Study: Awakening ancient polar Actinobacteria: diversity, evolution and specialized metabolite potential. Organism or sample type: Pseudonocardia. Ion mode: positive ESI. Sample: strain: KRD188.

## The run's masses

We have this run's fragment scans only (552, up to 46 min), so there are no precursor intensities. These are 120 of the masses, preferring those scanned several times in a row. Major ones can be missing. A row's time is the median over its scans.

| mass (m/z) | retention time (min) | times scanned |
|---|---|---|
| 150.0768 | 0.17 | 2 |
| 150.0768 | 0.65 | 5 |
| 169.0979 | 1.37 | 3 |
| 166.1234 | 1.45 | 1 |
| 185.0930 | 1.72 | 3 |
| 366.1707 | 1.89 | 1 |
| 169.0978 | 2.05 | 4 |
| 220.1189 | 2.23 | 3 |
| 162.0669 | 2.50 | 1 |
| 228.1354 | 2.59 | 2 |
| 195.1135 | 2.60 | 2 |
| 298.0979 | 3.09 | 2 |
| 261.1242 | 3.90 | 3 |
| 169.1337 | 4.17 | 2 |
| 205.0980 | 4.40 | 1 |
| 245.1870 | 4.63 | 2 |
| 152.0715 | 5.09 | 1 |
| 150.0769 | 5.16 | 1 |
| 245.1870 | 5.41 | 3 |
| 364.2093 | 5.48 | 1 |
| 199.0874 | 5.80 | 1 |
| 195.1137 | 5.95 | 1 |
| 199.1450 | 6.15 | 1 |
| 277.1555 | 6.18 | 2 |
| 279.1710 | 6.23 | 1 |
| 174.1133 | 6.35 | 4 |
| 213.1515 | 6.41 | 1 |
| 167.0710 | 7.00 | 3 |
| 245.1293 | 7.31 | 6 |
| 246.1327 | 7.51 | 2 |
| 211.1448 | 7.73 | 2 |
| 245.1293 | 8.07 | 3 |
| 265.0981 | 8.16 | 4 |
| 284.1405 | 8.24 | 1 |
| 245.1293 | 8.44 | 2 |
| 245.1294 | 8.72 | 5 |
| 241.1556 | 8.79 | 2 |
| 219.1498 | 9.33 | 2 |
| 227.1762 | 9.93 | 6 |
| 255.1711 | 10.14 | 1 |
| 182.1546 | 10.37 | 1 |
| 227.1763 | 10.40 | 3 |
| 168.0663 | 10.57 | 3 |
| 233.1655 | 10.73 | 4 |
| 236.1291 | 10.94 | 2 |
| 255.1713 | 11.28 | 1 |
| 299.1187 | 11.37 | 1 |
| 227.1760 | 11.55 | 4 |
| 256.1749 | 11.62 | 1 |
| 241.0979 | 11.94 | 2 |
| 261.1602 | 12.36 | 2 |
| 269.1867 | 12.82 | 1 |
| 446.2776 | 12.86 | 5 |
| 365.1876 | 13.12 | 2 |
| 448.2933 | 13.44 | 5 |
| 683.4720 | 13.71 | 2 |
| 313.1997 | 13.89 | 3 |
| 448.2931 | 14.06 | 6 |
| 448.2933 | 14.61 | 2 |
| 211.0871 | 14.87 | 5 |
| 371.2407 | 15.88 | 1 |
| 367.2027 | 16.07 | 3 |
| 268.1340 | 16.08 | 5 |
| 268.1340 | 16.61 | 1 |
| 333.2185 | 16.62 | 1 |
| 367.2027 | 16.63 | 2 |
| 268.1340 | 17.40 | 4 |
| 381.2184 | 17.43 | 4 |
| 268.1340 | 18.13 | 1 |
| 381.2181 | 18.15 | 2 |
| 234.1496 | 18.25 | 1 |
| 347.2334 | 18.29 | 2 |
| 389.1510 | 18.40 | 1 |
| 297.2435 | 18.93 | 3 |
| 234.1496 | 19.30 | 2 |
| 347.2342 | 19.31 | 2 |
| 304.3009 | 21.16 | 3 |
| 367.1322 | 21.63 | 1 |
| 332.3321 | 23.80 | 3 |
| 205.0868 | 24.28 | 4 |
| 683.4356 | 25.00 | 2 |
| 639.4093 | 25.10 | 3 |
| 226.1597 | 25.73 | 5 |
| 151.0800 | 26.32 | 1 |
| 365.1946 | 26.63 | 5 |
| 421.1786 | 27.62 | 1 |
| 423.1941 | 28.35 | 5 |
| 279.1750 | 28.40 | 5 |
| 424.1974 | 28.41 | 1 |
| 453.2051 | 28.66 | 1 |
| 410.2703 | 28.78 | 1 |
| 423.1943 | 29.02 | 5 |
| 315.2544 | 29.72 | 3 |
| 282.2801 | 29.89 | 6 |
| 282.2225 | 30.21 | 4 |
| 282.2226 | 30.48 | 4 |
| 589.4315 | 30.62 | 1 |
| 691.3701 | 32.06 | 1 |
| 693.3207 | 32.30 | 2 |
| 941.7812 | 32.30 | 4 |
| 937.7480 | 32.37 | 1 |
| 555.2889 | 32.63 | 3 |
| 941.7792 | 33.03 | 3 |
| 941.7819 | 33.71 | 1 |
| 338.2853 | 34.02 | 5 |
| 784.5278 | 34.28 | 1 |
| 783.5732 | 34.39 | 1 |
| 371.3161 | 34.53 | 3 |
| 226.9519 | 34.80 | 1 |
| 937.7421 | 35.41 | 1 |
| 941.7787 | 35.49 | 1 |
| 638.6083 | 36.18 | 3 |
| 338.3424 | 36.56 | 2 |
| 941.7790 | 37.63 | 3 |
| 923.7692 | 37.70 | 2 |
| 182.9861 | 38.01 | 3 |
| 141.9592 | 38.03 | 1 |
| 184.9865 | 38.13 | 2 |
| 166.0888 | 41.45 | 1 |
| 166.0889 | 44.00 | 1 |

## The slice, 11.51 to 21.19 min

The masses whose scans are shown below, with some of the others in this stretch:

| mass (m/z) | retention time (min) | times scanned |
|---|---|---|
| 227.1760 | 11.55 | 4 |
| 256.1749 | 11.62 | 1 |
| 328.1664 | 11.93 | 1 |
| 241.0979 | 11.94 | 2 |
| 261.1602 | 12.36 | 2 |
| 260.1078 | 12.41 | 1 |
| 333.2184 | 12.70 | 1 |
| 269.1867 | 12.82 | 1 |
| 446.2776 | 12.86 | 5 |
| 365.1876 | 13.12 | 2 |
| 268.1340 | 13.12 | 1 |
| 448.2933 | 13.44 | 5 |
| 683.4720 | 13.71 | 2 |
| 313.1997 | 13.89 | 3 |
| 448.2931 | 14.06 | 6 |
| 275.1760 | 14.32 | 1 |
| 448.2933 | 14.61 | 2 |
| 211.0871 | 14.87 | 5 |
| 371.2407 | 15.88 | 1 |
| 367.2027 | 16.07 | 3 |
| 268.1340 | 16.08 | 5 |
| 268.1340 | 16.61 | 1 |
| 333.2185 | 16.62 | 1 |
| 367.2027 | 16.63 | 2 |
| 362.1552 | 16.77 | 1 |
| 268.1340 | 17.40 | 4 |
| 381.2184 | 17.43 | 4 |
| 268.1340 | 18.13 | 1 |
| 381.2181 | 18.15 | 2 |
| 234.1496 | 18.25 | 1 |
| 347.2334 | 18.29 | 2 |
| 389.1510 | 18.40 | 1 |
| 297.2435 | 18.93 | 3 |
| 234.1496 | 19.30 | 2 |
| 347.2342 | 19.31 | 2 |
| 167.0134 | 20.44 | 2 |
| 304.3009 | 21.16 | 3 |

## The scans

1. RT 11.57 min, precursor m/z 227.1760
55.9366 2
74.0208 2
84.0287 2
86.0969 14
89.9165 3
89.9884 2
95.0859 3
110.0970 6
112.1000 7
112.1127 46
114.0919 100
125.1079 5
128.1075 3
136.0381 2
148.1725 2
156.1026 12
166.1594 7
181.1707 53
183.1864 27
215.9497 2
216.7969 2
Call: Best ion formula, uncertain: C12H23N2O2+. (p = 0.87).
Peak formulas, by exact mass:
86.0969: C5H12N+
110.0970: C7H12N+
112.1127: C7H14N+
114.0919: C6H12NO+
125.1079: C7H13N2+
156.1026: C8H14NO2+
166.1594: C11H20N+
181.1707: C11H21N2+
183.1864: C11H23N2+

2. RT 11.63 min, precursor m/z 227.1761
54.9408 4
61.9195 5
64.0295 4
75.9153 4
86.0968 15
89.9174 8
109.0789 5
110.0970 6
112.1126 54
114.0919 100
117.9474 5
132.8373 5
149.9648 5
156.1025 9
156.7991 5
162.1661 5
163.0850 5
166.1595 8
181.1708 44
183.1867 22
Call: Best ion formula, uncertain: C12H23N2O2+. (p = 0.87).
Peak formulas, by exact mass:
86.0968: C5H12N+
110.0970: C7H12N+
112.1126: C7H14N+
114.0919: C6H12NO+
156.1025: C8H14NO2+
166.1595: C11H20N+
181.1708: C11H21N2+
183.1867: C11H23N2+

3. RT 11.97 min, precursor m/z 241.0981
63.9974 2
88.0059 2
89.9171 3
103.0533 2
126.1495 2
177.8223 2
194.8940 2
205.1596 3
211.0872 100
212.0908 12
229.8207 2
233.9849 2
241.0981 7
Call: Best ion formula, uncertain: C14H13N2O2+. (p = 0.77).
Peak formulas, by exact mass:
211.0872: C13H11N2O+
241.0981: C14H13N2O2+ precursor

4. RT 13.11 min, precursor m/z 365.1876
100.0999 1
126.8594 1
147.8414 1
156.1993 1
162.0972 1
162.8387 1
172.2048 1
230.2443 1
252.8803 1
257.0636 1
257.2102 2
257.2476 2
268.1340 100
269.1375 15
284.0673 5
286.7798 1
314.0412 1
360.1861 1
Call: Candidate ion formulas, none certain: C22H25N2O3+ 0.34. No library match.

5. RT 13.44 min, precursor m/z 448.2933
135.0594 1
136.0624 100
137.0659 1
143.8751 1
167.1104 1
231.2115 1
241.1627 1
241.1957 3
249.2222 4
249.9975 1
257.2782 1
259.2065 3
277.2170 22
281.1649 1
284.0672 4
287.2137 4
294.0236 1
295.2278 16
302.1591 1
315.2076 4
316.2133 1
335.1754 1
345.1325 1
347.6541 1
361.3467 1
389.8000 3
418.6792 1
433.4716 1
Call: Ion C23H38N5O4+, likely [M+H]+ of C23H37N5O4; structure open. (p = 0.75).
Peak formulas, by exact mass:
136.0624: C5H6N5+
249.2222: C17H29O+
277.2170: C18H29O2+
295.2278: C18H31O3+

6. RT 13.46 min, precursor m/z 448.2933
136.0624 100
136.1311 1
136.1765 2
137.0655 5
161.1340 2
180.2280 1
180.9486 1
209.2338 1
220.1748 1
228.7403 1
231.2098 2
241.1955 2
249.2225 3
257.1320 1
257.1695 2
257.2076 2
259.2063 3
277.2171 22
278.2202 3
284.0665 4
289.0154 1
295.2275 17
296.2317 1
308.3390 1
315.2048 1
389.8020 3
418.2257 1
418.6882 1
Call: Ion C23H38N5O4+, likely [M+H]+ of C23H37N5O4; structure open. (p = 0.75).
Peak formulas, by exact mass:
136.0624: C5H6N5+
277.2171: C18H29O2+
295.2275: C18H31O3+

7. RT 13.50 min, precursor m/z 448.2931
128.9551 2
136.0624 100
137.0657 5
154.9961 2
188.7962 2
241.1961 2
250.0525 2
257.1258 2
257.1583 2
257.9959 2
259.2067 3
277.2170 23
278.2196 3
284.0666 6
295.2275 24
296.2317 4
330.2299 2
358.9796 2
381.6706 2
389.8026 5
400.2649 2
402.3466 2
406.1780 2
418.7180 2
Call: Ion C23H38N5O4+, likely [M+H]+ of C23H37N5O4; structure open. (p = 0.74).
Peak formulas, by exact mass:
136.0624: C5H6N5+
277.2170: C18H29O2+
295.2275: C18H31O3+

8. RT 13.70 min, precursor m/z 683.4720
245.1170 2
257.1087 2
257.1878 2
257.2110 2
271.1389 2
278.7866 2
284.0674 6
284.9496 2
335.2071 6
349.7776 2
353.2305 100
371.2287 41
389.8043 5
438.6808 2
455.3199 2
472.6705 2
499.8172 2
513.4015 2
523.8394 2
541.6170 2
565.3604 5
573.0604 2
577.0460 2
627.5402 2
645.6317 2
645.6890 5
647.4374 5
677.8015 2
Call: Candidate ion formulas, none certain: C36H68NaO10+ 0.27. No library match.

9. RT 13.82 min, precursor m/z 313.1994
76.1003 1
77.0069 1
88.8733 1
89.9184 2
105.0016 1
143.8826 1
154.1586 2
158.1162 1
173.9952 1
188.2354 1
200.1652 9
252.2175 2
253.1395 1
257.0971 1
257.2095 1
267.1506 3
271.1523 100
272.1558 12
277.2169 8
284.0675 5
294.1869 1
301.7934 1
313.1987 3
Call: Precursor loses C3H6 to 271.1523. No formula scored well. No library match.

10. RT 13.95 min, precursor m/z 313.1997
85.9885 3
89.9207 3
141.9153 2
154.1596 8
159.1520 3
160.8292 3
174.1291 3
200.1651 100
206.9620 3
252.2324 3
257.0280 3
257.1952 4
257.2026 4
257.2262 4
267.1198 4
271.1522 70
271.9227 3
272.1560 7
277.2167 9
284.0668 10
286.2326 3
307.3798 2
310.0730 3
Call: Precursor loses C3H6 to 271.1522. By mass alone: 154.1596 C10H20N+. No formula scored well. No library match.

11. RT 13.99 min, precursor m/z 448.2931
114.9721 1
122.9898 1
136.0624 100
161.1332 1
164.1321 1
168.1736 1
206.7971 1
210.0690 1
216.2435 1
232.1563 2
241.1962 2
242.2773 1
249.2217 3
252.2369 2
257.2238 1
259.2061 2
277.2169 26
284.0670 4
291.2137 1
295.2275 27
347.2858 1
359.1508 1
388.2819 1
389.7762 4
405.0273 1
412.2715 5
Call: Ion C23H38N5O4+, likely [M+H]+ of C23H37N5O4; structure open. (p = 0.75).
Peak formulas, by exact mass:
136.0624: C5H6N5+
277.2169: C18H29O2+
295.2275: C18H31O3+
412.2715: C23H34N5O2+

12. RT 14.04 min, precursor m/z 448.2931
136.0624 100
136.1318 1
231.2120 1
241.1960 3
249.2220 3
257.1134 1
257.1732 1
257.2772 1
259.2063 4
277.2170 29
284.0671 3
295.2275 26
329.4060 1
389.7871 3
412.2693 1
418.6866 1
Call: Ion C23H38N5O4+, likely [M+H]+ of C23H37N5O4; structure open. (p = 0.76).
Peak formulas, by exact mass:
136.0624: C5H6N5+
277.2170: C18H29O2+
295.2275: C18H31O3+

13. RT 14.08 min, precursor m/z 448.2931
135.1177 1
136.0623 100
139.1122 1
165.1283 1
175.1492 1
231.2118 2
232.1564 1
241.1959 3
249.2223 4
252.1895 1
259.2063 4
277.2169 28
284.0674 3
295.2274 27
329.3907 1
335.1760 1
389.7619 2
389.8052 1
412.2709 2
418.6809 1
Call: Ion C23H38N5O4+, likely [M+H]+ of C23H37N5O4; structure open. (p = 0.76).
Peak formulas, by exact mass:
136.0623: C5H6N5+
259.2063: C18H27O+
277.2169: C18H29O2+
295.2274: C18H31O3+

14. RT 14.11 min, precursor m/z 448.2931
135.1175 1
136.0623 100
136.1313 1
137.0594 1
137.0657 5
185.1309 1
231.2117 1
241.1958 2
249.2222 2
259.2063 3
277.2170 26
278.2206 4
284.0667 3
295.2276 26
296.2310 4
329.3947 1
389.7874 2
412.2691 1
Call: Ion C23H38N5O4+, likely [M+H]+ of C23H37N5O4; structure open. (p = 0.76).
Peak formulas, by exact mass:
136.0623: C5H6N5+
277.2170: C18H29O2+
295.2276: C18H31O3+

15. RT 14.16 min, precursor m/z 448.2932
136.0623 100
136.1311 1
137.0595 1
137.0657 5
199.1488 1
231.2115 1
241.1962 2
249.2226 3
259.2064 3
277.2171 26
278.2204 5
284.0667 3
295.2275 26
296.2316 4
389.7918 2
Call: Ion C23H38N5O4+, likely [M+H]+ of C23H37N5O4; structure open. (p = 0.76).
Peak formulas, by exact mass:
136.0623: C5H6N5+
277.2171: C18H29O2+
295.2275: C18H31O3+

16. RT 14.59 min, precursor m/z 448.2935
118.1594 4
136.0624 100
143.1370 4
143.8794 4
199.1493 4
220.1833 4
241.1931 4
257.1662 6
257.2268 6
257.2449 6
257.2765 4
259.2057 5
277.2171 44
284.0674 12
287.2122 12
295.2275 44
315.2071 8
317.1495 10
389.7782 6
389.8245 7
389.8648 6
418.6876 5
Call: Ion C23H38N5O4+, likely [M+H]+ of C23H37N5O4; structure open. (p = 0.72).
Peak formulas, by exact mass:
136.0624: C5H6N5+
257.1662: C16H21N2O+
257.2268: C19H29+
259.2057: C18H27O+
277.2171: C18H29O2+
287.2122: C18H27N2O+
295.2275: C18H31O3+
315.2071: C19H27N2O2+
317.1495: C17H21N2O4+

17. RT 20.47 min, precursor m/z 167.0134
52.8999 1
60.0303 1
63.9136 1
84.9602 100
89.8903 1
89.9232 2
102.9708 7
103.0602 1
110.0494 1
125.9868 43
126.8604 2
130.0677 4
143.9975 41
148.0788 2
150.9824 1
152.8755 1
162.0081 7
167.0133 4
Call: Reads as inorganic or metal-containing ion. (p = 0.80)

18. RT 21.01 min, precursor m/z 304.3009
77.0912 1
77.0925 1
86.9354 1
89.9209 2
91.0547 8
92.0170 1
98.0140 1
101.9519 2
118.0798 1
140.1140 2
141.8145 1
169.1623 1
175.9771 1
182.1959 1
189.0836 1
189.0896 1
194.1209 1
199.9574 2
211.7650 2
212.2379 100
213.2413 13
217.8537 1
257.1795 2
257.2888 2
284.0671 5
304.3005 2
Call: The ion is C21H38N+. A better scan would help confirm this. (p = 0.96).
Peak formulas, by exact mass:
91.0547: C7H7+
212.2379: C14H30N+
304.3005: C21H38N+ precursor

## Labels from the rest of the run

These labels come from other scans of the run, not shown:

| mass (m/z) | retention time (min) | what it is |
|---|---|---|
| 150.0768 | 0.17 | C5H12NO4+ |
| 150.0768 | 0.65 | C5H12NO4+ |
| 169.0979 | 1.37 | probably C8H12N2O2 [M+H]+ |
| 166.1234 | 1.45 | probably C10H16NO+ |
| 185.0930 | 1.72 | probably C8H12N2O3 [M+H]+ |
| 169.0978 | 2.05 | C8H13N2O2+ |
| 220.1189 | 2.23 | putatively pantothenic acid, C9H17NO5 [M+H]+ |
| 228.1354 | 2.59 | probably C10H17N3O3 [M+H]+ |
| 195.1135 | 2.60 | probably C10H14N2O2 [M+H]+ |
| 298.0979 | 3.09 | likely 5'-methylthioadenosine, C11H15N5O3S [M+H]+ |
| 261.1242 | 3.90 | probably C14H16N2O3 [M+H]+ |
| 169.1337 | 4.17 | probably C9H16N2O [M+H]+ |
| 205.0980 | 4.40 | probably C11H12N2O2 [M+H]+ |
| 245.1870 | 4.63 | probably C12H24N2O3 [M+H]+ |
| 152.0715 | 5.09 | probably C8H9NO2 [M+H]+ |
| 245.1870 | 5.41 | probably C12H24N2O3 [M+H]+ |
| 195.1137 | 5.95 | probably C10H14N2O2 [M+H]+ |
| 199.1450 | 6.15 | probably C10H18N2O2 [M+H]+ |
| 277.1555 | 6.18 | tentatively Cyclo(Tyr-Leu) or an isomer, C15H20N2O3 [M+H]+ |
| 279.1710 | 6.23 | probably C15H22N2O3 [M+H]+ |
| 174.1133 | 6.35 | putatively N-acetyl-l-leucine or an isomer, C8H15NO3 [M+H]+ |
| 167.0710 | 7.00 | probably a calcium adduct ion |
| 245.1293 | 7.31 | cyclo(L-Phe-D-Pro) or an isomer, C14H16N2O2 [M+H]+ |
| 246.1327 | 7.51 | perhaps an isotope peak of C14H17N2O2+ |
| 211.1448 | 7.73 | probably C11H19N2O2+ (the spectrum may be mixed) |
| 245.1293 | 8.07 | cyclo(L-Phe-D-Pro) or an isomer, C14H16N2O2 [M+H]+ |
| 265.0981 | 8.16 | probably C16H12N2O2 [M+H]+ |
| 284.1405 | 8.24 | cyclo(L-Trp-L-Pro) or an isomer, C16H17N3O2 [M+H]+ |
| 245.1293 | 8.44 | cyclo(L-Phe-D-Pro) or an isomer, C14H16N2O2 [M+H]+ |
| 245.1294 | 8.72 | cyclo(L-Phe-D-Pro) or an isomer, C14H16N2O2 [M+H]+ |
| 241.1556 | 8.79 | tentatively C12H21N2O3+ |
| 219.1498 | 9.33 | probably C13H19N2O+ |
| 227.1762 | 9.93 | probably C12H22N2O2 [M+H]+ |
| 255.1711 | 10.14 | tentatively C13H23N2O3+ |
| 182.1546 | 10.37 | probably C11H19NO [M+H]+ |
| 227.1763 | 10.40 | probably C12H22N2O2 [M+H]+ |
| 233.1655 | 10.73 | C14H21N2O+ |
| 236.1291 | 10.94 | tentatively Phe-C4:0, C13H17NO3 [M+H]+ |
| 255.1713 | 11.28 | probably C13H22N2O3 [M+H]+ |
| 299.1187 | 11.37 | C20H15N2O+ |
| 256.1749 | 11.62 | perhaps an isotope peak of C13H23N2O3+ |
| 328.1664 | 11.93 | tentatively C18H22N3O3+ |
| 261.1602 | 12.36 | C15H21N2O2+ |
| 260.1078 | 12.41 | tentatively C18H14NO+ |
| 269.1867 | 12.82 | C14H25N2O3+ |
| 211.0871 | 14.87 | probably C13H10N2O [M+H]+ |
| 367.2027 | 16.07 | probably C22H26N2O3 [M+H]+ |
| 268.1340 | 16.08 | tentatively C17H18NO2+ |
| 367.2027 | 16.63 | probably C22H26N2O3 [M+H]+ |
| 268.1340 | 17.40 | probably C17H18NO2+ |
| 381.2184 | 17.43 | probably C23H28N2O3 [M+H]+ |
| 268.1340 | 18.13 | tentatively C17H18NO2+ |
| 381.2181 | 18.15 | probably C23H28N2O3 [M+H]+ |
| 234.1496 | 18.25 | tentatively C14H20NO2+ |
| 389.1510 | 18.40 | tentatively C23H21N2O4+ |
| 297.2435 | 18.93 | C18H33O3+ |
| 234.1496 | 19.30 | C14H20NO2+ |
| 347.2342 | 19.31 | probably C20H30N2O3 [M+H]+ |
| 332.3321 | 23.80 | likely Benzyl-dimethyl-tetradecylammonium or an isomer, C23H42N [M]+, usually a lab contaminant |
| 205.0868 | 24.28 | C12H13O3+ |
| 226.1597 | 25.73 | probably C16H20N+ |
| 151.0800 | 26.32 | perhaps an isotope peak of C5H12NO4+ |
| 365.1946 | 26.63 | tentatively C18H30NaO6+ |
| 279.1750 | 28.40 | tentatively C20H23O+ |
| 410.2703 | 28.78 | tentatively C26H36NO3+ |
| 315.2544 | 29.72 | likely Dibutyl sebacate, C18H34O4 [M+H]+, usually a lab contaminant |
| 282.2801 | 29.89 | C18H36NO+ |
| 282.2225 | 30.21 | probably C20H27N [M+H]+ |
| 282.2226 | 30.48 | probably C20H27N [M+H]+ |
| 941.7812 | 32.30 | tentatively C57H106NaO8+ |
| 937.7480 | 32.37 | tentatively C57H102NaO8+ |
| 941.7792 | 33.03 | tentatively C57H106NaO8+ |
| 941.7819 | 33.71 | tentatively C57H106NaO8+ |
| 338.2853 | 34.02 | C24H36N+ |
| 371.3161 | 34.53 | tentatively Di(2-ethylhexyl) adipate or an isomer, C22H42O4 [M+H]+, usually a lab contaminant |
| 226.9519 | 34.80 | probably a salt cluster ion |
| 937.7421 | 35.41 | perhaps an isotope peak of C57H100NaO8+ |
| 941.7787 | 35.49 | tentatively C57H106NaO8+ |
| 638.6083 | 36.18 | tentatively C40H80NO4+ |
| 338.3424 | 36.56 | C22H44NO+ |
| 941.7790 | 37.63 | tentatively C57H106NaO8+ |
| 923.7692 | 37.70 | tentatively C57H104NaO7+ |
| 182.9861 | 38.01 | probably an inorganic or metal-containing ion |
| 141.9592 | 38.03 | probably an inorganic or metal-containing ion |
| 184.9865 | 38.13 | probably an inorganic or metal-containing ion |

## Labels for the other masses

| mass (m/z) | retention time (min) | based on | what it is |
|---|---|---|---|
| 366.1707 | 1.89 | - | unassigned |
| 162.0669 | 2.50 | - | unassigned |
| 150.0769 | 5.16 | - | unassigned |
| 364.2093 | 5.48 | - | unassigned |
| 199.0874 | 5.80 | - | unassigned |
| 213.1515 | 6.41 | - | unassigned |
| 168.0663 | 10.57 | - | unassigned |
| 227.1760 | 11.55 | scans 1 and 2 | tentatively C12H23N2O2+ |
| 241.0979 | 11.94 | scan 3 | tentatively C14H13N2O2+ |
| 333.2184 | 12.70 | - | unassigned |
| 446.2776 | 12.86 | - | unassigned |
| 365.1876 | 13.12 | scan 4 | unassigned |
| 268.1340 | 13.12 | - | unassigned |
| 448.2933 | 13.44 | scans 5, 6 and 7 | probably C23H37N5O4 [M+H]+ |
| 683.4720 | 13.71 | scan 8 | unassigned |
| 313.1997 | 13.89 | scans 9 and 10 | unassigned |
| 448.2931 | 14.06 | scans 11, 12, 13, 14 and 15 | probably C23H37N5O4 [M+H]+ |
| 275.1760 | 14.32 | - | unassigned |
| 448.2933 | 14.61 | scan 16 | probably C23H37N5O4 [M+H]+ |
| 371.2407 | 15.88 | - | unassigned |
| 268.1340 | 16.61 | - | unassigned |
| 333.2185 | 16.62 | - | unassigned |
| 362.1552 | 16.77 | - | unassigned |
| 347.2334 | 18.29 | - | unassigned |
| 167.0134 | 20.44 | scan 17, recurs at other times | probably an inorganic or metal-containing ion (perhaps background, or a peak's tail) |
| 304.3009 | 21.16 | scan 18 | probably C21H38N+ |
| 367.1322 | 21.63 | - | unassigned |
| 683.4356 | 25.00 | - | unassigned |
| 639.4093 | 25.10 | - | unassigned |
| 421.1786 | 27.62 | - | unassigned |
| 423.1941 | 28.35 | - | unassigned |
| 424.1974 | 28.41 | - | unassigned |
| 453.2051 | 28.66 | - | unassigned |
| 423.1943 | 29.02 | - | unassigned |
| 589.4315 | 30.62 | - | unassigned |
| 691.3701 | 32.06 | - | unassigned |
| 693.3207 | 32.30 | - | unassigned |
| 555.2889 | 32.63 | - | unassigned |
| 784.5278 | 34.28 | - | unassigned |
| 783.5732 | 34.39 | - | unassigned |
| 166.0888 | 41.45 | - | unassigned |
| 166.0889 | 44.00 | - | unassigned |